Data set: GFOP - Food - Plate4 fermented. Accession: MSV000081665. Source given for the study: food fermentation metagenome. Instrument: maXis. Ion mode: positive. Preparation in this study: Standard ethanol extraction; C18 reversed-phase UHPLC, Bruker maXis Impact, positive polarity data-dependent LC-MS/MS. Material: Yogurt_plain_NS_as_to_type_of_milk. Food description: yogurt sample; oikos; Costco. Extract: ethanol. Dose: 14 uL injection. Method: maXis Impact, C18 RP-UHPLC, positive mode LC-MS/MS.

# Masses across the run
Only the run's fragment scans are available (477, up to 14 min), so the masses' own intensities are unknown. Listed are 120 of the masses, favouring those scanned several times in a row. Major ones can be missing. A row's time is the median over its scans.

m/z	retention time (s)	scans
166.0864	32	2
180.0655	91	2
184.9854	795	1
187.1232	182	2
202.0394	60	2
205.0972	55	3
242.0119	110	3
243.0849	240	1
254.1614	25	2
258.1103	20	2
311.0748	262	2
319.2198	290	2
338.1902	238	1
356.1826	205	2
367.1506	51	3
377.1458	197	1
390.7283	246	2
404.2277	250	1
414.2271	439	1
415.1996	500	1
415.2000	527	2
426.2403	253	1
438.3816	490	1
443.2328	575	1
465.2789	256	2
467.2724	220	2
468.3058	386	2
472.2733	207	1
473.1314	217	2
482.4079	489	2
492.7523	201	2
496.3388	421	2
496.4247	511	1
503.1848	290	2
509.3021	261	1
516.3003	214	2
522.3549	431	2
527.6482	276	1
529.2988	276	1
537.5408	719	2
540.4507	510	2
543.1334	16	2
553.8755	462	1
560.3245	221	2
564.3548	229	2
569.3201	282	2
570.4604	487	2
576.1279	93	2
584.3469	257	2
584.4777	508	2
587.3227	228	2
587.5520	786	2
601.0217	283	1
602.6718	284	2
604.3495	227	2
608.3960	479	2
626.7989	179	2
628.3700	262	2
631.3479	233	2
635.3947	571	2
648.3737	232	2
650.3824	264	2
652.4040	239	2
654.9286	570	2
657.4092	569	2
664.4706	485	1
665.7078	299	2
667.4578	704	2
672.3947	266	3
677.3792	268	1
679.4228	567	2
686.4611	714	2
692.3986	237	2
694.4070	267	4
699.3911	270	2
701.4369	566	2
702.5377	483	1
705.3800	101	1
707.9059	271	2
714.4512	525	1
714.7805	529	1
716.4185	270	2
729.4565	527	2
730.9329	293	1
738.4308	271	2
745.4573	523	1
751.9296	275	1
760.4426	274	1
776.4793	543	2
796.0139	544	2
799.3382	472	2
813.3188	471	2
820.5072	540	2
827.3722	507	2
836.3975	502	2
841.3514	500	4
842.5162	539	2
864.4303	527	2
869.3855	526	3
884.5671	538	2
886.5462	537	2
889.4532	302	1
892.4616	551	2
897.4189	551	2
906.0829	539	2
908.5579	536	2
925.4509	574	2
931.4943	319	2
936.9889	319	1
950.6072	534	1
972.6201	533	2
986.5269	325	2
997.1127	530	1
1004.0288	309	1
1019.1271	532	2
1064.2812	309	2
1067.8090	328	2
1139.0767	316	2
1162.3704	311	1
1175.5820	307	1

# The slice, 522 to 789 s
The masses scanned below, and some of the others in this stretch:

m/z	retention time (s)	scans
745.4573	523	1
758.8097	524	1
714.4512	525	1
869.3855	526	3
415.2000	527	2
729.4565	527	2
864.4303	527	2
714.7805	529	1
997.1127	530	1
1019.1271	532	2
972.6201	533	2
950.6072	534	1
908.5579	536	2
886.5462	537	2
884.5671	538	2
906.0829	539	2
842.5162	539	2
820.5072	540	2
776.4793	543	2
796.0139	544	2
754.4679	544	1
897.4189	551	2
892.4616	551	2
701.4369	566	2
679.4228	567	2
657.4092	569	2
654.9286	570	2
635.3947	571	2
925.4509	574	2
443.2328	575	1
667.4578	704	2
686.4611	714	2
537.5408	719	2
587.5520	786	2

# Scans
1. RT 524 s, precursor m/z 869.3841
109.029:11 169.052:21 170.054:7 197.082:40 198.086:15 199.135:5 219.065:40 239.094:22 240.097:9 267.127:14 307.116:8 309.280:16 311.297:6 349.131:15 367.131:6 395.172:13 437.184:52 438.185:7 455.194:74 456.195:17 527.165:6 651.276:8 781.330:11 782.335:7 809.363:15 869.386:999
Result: C40H62NaO19+; most likely C40H62O19 as [M+Na]+. No structure assigned.
Peak assignments:
- m/z 109.029 C6H5O2+
- m/z 197.082 C10H13O4+
- m/z 199.135 C11H19O3+
- m/z 219.065 C12H11O4+
- m/z 309.280 C20H37O2+
- m/z 311.297 C20H39O2+
- m/z 395.172 C20H27O8+
- m/z 455.194 C22H31O10+
- m/z 527.165 C20H31O16+
- m/z 651.276 C25H47O19+
- m/z 869.386 precursor
Possible structures for C40H62O19 [M+Na]+ (probability):
- Sucrose acetate isobutyrate, CC(=O)OCC1OC(OC2(COC(C)=O)OC(COC(=O)C(C)C)C(OC(=O)C(C)C)C2OC(=O)C(C)C)C(OC(=O)C(C)C)C(OC(=O)C(C)C)C1OC(=O)C(C)C, p=24%
- CC(=O)OCC1OC(OC2(COC(=O)C(C)C)OC(COC(C)=O)C(OC(=O)C(C)C)C2OC(=O)C(C)C)C(OC(=O)C(C)C)C(OC(=O)C(C)C)C1OC(=O)C(C)C, p=20%
- CC(=O)OCC1(OC2OC(COC(=O)C(C)C)C(OC(=O)C(C)C)C(OC(=O)C(C)C)C2OC(C)=O)OC(COC(=O)C(C)C)C(OC(=O)C(C)C)C1OC(=O)C(C)C, p=8%
- CCCC(=O)OCC1(OC2OC(COC(C)=O)C(OC(=O)CCC)C(OC(=O)CCC)C2OC(=O)CCC)OC(COC(C)=O)C(OC(=O)CCC)C1OC(=O)CCC, p=3%
- not listed, p=45%

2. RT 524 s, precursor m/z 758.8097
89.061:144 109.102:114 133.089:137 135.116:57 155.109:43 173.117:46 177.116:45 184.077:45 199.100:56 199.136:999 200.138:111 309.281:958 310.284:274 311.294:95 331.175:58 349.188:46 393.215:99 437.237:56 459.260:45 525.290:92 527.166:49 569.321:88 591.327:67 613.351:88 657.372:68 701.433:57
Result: Low-mass fragments fit 109.102 C8H13+, 89.061 C4H9O2+.

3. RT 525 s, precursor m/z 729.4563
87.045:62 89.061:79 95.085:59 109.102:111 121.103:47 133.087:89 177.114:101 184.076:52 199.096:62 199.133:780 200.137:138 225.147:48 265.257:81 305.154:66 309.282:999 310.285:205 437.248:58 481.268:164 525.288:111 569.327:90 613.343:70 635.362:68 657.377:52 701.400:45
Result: Low-mass fragments fit 109.102 C8H13+, 89.061 C4H9O2+, 87.045 C4H7O2+.

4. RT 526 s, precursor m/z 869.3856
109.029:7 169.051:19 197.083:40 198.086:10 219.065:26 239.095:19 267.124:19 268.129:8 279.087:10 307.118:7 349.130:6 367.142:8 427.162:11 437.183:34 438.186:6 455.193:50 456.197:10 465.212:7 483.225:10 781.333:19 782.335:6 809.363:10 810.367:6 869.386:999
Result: C40H62NaO19+; most likely C40H62O19 as [M+Na]+. No structure assigned.
Peak assignments:
- m/z 109.029 C6H5O2+
- m/z 169.051 C8H9O4+
- m/z 267.124 C14H19O5+
- m/z 279.087 C14H15O6+
- m/z 307.118 C16H19O6+
- m/z 349.130 C18H21O7+
- m/z 427.162 C20H27O10+
- m/z 455.193 C22H31O10+
- m/z 483.225 C24H35O10+
- m/z 781.333 C38H53O17+
- m/z 869.386 precursor
Possible structures for C40H62O19 [M+Na]+ (probability):
- Sucrose acetate isobutyrate, CC(=O)OCC1OC(OC2(COC(C)=O)OC(COC(=O)C(C)C)C(OC(=O)C(C)C)C2OC(=O)C(C)C)C(OC(=O)C(C)C)C(OC(=O)C(C)C)C1OC(=O)C(C)C, p=24%
- CC(=O)OCC1OC(OC2(COC(=O)C(C)C)OC(COC(C)=O)C(OC(=O)C(C)C)C2OC(=O)C(C)C)C(OC(=O)C(C)C)C(OC(=O)C(C)C)C1OC(=O)C(C)C, p=20%
- CC(=O)OCC1(OC2OC(COC(=O)C(C)C)C(OC(=O)C(C)C)C(OC(=O)C(C)C)C2OC(C)=O)OC(COC(=O)C(C)C)C(OC(=O)C(C)C)C1OC(=O)C(C)C, p=8%
- CCCC(=O)OCC1(OC2OC(COC(C)=O)C(OC(=O)CCC)C(OC(=O)CCC)C2OC(=O)CCC)OC(COC(C)=O)C(OC(=O)CCC)C1OC(=O)CCC, p=3%
- not listed, p=45%

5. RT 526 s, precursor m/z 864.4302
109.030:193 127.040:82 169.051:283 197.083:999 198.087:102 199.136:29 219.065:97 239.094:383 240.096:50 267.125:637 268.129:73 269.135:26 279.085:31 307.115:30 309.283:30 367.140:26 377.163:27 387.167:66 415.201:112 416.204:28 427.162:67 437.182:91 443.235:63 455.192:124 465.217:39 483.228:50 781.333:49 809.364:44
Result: Comes out with scan 1, and the two masses fit one molecule, C40H62O19, as [M+Na]+ there and [M+NH4]+ here. The ion is then C40H66NO19+.
Peak assignments:
- m/z 127.040 C6H7O3+
- m/z 169.051 C8H9O4+
- m/z 219.065 C12H11O4+
- m/z 427.162 C20H27O10+
- m/z 437.182 C22H29O9+
- m/z 443.235 C33H31O+
- m/z 455.192 C22H31O10+

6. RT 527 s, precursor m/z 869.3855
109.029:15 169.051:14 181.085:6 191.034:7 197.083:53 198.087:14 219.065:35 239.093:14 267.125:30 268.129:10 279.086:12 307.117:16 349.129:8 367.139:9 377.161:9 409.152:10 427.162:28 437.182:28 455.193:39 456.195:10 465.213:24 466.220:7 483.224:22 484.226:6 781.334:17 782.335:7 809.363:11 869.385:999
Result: Composition C40H62NaO19+; not identified further.
Peak assignments:
- m/z 109.029 C6H5O2+
- m/z 191.034 C10H7O4+
- m/z 219.065 C12H11O4+
- m/z 239.093 C12H15O5+
- m/z 267.125 C14H19O5+
- m/z 349.129 C18H21O7+
- m/z 377.161 C20H25O7+
- m/z 427.162 C20H27O10+
- m/z 869.385 precursor

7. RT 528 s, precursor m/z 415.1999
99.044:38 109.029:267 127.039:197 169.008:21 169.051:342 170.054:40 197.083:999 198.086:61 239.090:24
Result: Tentative composition C20H31O9+.
Peak assignments:
- m/z 109.029 C6H5O2+
- m/z 127.039 C6H7O3+
- m/z 169.051 C8H9O4+
- m/z 197.083 C10H13O4+

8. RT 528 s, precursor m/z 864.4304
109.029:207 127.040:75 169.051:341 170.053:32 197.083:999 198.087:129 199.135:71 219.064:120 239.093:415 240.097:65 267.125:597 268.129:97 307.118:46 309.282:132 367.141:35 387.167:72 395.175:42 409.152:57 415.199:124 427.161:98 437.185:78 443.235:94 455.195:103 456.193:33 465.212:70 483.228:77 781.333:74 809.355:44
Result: Appears at about the same time as scan 1, and together they fit one molecule, C40H62O19, as [M+Na]+ there and [M+NH4]+ here. That would make the ion C40H66NO19+.
Peak assignments:
- m/z 109.029 C6H5O2+
- m/z 169.051 C8H9O4+
- m/z 197.083 C10H13O4+
- m/z 219.064 C12H11O4+
- m/z 239.093 C12H15O5+
- m/z 307.118 C16H19O6+
- m/z 387.167 C18H27O9+
- m/z 427.161 C20H27O10+
- m/z 437.185 C15H33O14+
- m/z 443.235 C33H31O+
- m/z 465.212 C24H33O9+

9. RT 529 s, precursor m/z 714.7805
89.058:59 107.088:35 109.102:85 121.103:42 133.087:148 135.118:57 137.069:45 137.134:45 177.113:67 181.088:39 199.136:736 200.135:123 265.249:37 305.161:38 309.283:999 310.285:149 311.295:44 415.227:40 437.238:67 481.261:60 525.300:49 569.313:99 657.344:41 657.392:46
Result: Low-mass fragments fit 135.118 C10H15+, 109.102 C8H13+, 89.058 C4H9O2+.

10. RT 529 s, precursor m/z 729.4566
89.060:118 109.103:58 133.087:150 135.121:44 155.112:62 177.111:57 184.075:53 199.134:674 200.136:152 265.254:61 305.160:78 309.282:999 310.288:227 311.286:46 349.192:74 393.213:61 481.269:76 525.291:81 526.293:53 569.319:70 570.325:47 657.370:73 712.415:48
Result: Low-mass fragments fit 109.103 C8H13+, 89.060 C4H9O2+.

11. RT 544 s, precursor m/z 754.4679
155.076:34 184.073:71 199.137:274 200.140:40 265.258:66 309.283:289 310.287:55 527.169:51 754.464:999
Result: Tentative composition C40H69NO10P+.

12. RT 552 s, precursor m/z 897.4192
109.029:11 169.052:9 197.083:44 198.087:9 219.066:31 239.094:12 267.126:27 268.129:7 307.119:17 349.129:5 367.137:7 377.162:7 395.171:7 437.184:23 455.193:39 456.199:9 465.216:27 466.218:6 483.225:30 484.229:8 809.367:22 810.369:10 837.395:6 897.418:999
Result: Losses from the precursor: C2H4O2 to 837.395. Low-mass fragments fit 109.029 C6H5O2+.

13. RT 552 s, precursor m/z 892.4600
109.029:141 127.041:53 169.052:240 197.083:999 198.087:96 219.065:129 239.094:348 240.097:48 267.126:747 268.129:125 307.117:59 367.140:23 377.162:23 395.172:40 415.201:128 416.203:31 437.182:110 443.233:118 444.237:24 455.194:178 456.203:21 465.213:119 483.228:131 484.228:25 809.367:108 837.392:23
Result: Composition C42H70NO19+; not identified further. Class: Organooxygen compounds.
Peak assignments:
- m/z 109.029 C6H5O2+
- m/z 219.065 C12H11O4+
- m/z 307.117 C16H19O6+
- m/z 437.182 C22H29O9+
- m/z 465.213 C24H33O9+
- m/z 483.228 C35H31O2+

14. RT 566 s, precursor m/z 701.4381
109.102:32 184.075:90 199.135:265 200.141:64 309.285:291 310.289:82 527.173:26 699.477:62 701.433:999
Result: Low-mass fragments fit 109.102 C8H13+. Tentative formulas, best first: C46H55F2N4+ 0.41; C43H56F3N4O+ 0.34.

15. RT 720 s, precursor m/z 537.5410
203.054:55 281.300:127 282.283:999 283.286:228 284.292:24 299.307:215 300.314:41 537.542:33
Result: Composition C34H69N2O2+; not identified further. Much of the strong signal is not assigned to this ion.

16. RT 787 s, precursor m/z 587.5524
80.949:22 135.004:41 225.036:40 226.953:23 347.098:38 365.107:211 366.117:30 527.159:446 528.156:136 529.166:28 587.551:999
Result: Composition C36H72N2NaO2+; not identified further. This ion alone may not settle the call.

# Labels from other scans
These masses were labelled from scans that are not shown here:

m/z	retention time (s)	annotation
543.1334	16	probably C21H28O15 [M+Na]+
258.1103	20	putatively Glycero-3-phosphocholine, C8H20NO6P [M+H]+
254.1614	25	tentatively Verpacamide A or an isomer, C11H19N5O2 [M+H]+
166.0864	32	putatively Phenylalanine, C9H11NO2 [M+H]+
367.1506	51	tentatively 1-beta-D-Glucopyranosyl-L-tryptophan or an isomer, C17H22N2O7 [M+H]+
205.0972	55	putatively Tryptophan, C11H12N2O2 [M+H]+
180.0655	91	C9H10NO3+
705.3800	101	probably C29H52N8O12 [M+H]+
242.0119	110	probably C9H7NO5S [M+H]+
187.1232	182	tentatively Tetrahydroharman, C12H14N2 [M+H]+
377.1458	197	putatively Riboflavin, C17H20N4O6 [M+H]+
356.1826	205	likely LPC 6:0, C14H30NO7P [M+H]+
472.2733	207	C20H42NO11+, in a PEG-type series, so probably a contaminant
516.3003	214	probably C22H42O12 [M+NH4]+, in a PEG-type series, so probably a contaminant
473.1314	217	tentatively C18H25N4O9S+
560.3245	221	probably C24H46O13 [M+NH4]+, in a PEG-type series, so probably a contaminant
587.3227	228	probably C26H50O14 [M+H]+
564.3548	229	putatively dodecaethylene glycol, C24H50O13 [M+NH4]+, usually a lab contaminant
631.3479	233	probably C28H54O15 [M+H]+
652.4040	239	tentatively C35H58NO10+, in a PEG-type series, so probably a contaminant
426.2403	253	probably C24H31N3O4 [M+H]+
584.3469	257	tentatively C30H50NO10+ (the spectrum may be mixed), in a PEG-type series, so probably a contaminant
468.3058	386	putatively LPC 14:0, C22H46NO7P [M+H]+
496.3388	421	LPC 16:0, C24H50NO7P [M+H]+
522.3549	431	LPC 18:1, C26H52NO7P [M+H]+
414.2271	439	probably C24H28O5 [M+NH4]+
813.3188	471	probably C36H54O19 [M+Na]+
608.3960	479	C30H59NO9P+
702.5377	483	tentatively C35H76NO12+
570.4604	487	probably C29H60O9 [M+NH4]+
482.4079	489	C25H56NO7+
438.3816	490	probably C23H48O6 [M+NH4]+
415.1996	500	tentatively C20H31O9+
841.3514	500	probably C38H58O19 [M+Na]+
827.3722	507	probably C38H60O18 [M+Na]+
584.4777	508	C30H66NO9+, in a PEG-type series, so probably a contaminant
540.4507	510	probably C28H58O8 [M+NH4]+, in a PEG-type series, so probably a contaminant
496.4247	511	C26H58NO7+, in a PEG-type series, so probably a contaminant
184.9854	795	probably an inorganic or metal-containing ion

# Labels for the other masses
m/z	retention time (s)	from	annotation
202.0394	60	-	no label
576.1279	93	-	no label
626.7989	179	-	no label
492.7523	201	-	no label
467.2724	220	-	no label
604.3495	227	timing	probably [M+NH4]+ of the molecule that gives 587.3227 (C26H50O14)
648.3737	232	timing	probably [M+NH4]+ of the molecule that gives 631.3479 (C28H54O15)
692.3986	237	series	probably a PEG-type polymer or detergent, in a series with steps of C2H4O
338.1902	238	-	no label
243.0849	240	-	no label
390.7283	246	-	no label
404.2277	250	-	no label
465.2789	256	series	probably a PEG-type polymer or detergent, in a series with steps of C2H4O
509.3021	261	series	probably a PEG-type polymer or detergent, in a series with steps of C2H4O
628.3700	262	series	probably a PEG-type polymer or detergent, in a series with steps of C2H4O
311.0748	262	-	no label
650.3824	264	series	probably a PEG-type polymer or detergent, in a series with steps of C2H4O
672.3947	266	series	probably a PEG-type polymer or detergent, in a series with steps of C2H4O
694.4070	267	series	probably a PEG-type polymer or detergent, in a series with steps of C2H4O
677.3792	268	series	probably a PEG-type polymer or detergent, in a series with steps of C2H4O
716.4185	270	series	probably a PEG-type polymer or detergent, in a series with steps of C2H4O
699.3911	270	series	probably a PEG-type polymer or detergent, in a series with steps of C2H4O
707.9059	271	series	probably a PEG-type polymer or detergent, in a series with steps of C2H4O
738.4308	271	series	probably a PEG-type polymer or detergent, in a series with steps of C2H4O
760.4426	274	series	probably a PEG-type polymer or detergent, in a series with steps of C2H4O
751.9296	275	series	probably a PEG-type polymer or detergent, in a series with steps of C2H4O
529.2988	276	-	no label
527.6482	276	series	probably a PEG-type polymer or detergent, in a series with steps of C2H4O
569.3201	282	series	probably a PEG-type polymer or detergent, in a series with steps of C2H4O
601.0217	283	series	probably a PEG-type polymer or detergent, in a series with steps of C2H4O
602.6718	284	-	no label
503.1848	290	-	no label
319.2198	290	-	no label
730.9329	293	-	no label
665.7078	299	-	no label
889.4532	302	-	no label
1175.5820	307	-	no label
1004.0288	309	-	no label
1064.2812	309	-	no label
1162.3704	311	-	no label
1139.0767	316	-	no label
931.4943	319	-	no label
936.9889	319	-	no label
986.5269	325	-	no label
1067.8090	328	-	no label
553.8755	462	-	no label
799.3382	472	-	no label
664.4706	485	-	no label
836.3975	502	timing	probably [M+NH4]+ of the molecule that gives 841.3514 (C38H58O19)
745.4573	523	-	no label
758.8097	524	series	probably a PEG-type polymer or detergent, in a series with steps of C2H4O
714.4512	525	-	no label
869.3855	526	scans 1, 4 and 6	probably C40H62O19 [M+Na]+
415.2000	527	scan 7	tentatively C20H31O9+
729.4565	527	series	probably a PEG-type polymer or detergent, in a series with steps of C2H4O
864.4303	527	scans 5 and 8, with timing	probably [M+NH4]+ of the molecule that gives 869.3855 (C40H62O19)
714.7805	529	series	probably a PEG-type polymer or detergent, in a series with steps of C2H4O
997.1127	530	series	probably a PEG-type polymer or detergent, in a series with steps of C2H4O
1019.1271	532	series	probably a PEG-type polymer or detergent, in a series with steps of C2H4O
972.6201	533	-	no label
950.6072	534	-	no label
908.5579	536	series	probably a PEG-type polymer or detergent, in a series with steps of C2H4O
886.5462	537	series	probably a PEG-type polymer or detergent, in a series with steps of C2H4O
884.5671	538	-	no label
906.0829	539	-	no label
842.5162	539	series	probably a PEG-type polymer or detergent, in a series with steps of C2H4O
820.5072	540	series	probably a PEG-type polymer or detergent, in a series with steps of C2H4O
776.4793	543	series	probably a PEG-type polymer or detergent, in a series with steps of C2H4O
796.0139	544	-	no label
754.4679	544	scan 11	tentatively C40H69NO10P+, in a PEG-type series, so probably a contaminant
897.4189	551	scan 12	no label
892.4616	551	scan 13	C42H70NO19+
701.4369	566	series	probably a PEG-type polymer or detergent, in a series with steps of C2H4O
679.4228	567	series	probably a PEG-type polymer or detergent, in a series with steps of C2H4O
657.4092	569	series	probably a PEG-type polymer or detergent, in a series with steps of C2H4O
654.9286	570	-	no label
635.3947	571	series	probably a PEG-type polymer or detergent, in a series with steps of C2H4O
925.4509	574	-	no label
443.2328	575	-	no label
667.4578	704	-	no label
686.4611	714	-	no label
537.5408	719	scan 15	probably C34H69N2O2+ (the spectrum may be mixed)
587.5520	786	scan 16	probably C36H72N2NaO2+

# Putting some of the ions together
- At 228 s, 2 masses probably come from one molecule, C26H50O14: 587.3227 [M+H]+ and 604.3495 [M+NH4]+.
- At 233 s, 2 masses probably come from one molecule, C28H54O15: 631.3479 [M+H]+ and 648.3737 [M+NH4]+.
- At 500 s, 2 masses probably come from one molecule, C38H58O19: 841.3514 [M+Na]+ and 836.3975 [M+NH4]+.
- At 526 s, 2 masses probably come from one molecule, C40H62O19: 869.3855 [M+Na]+ and 864.4303 [M+NH4]+.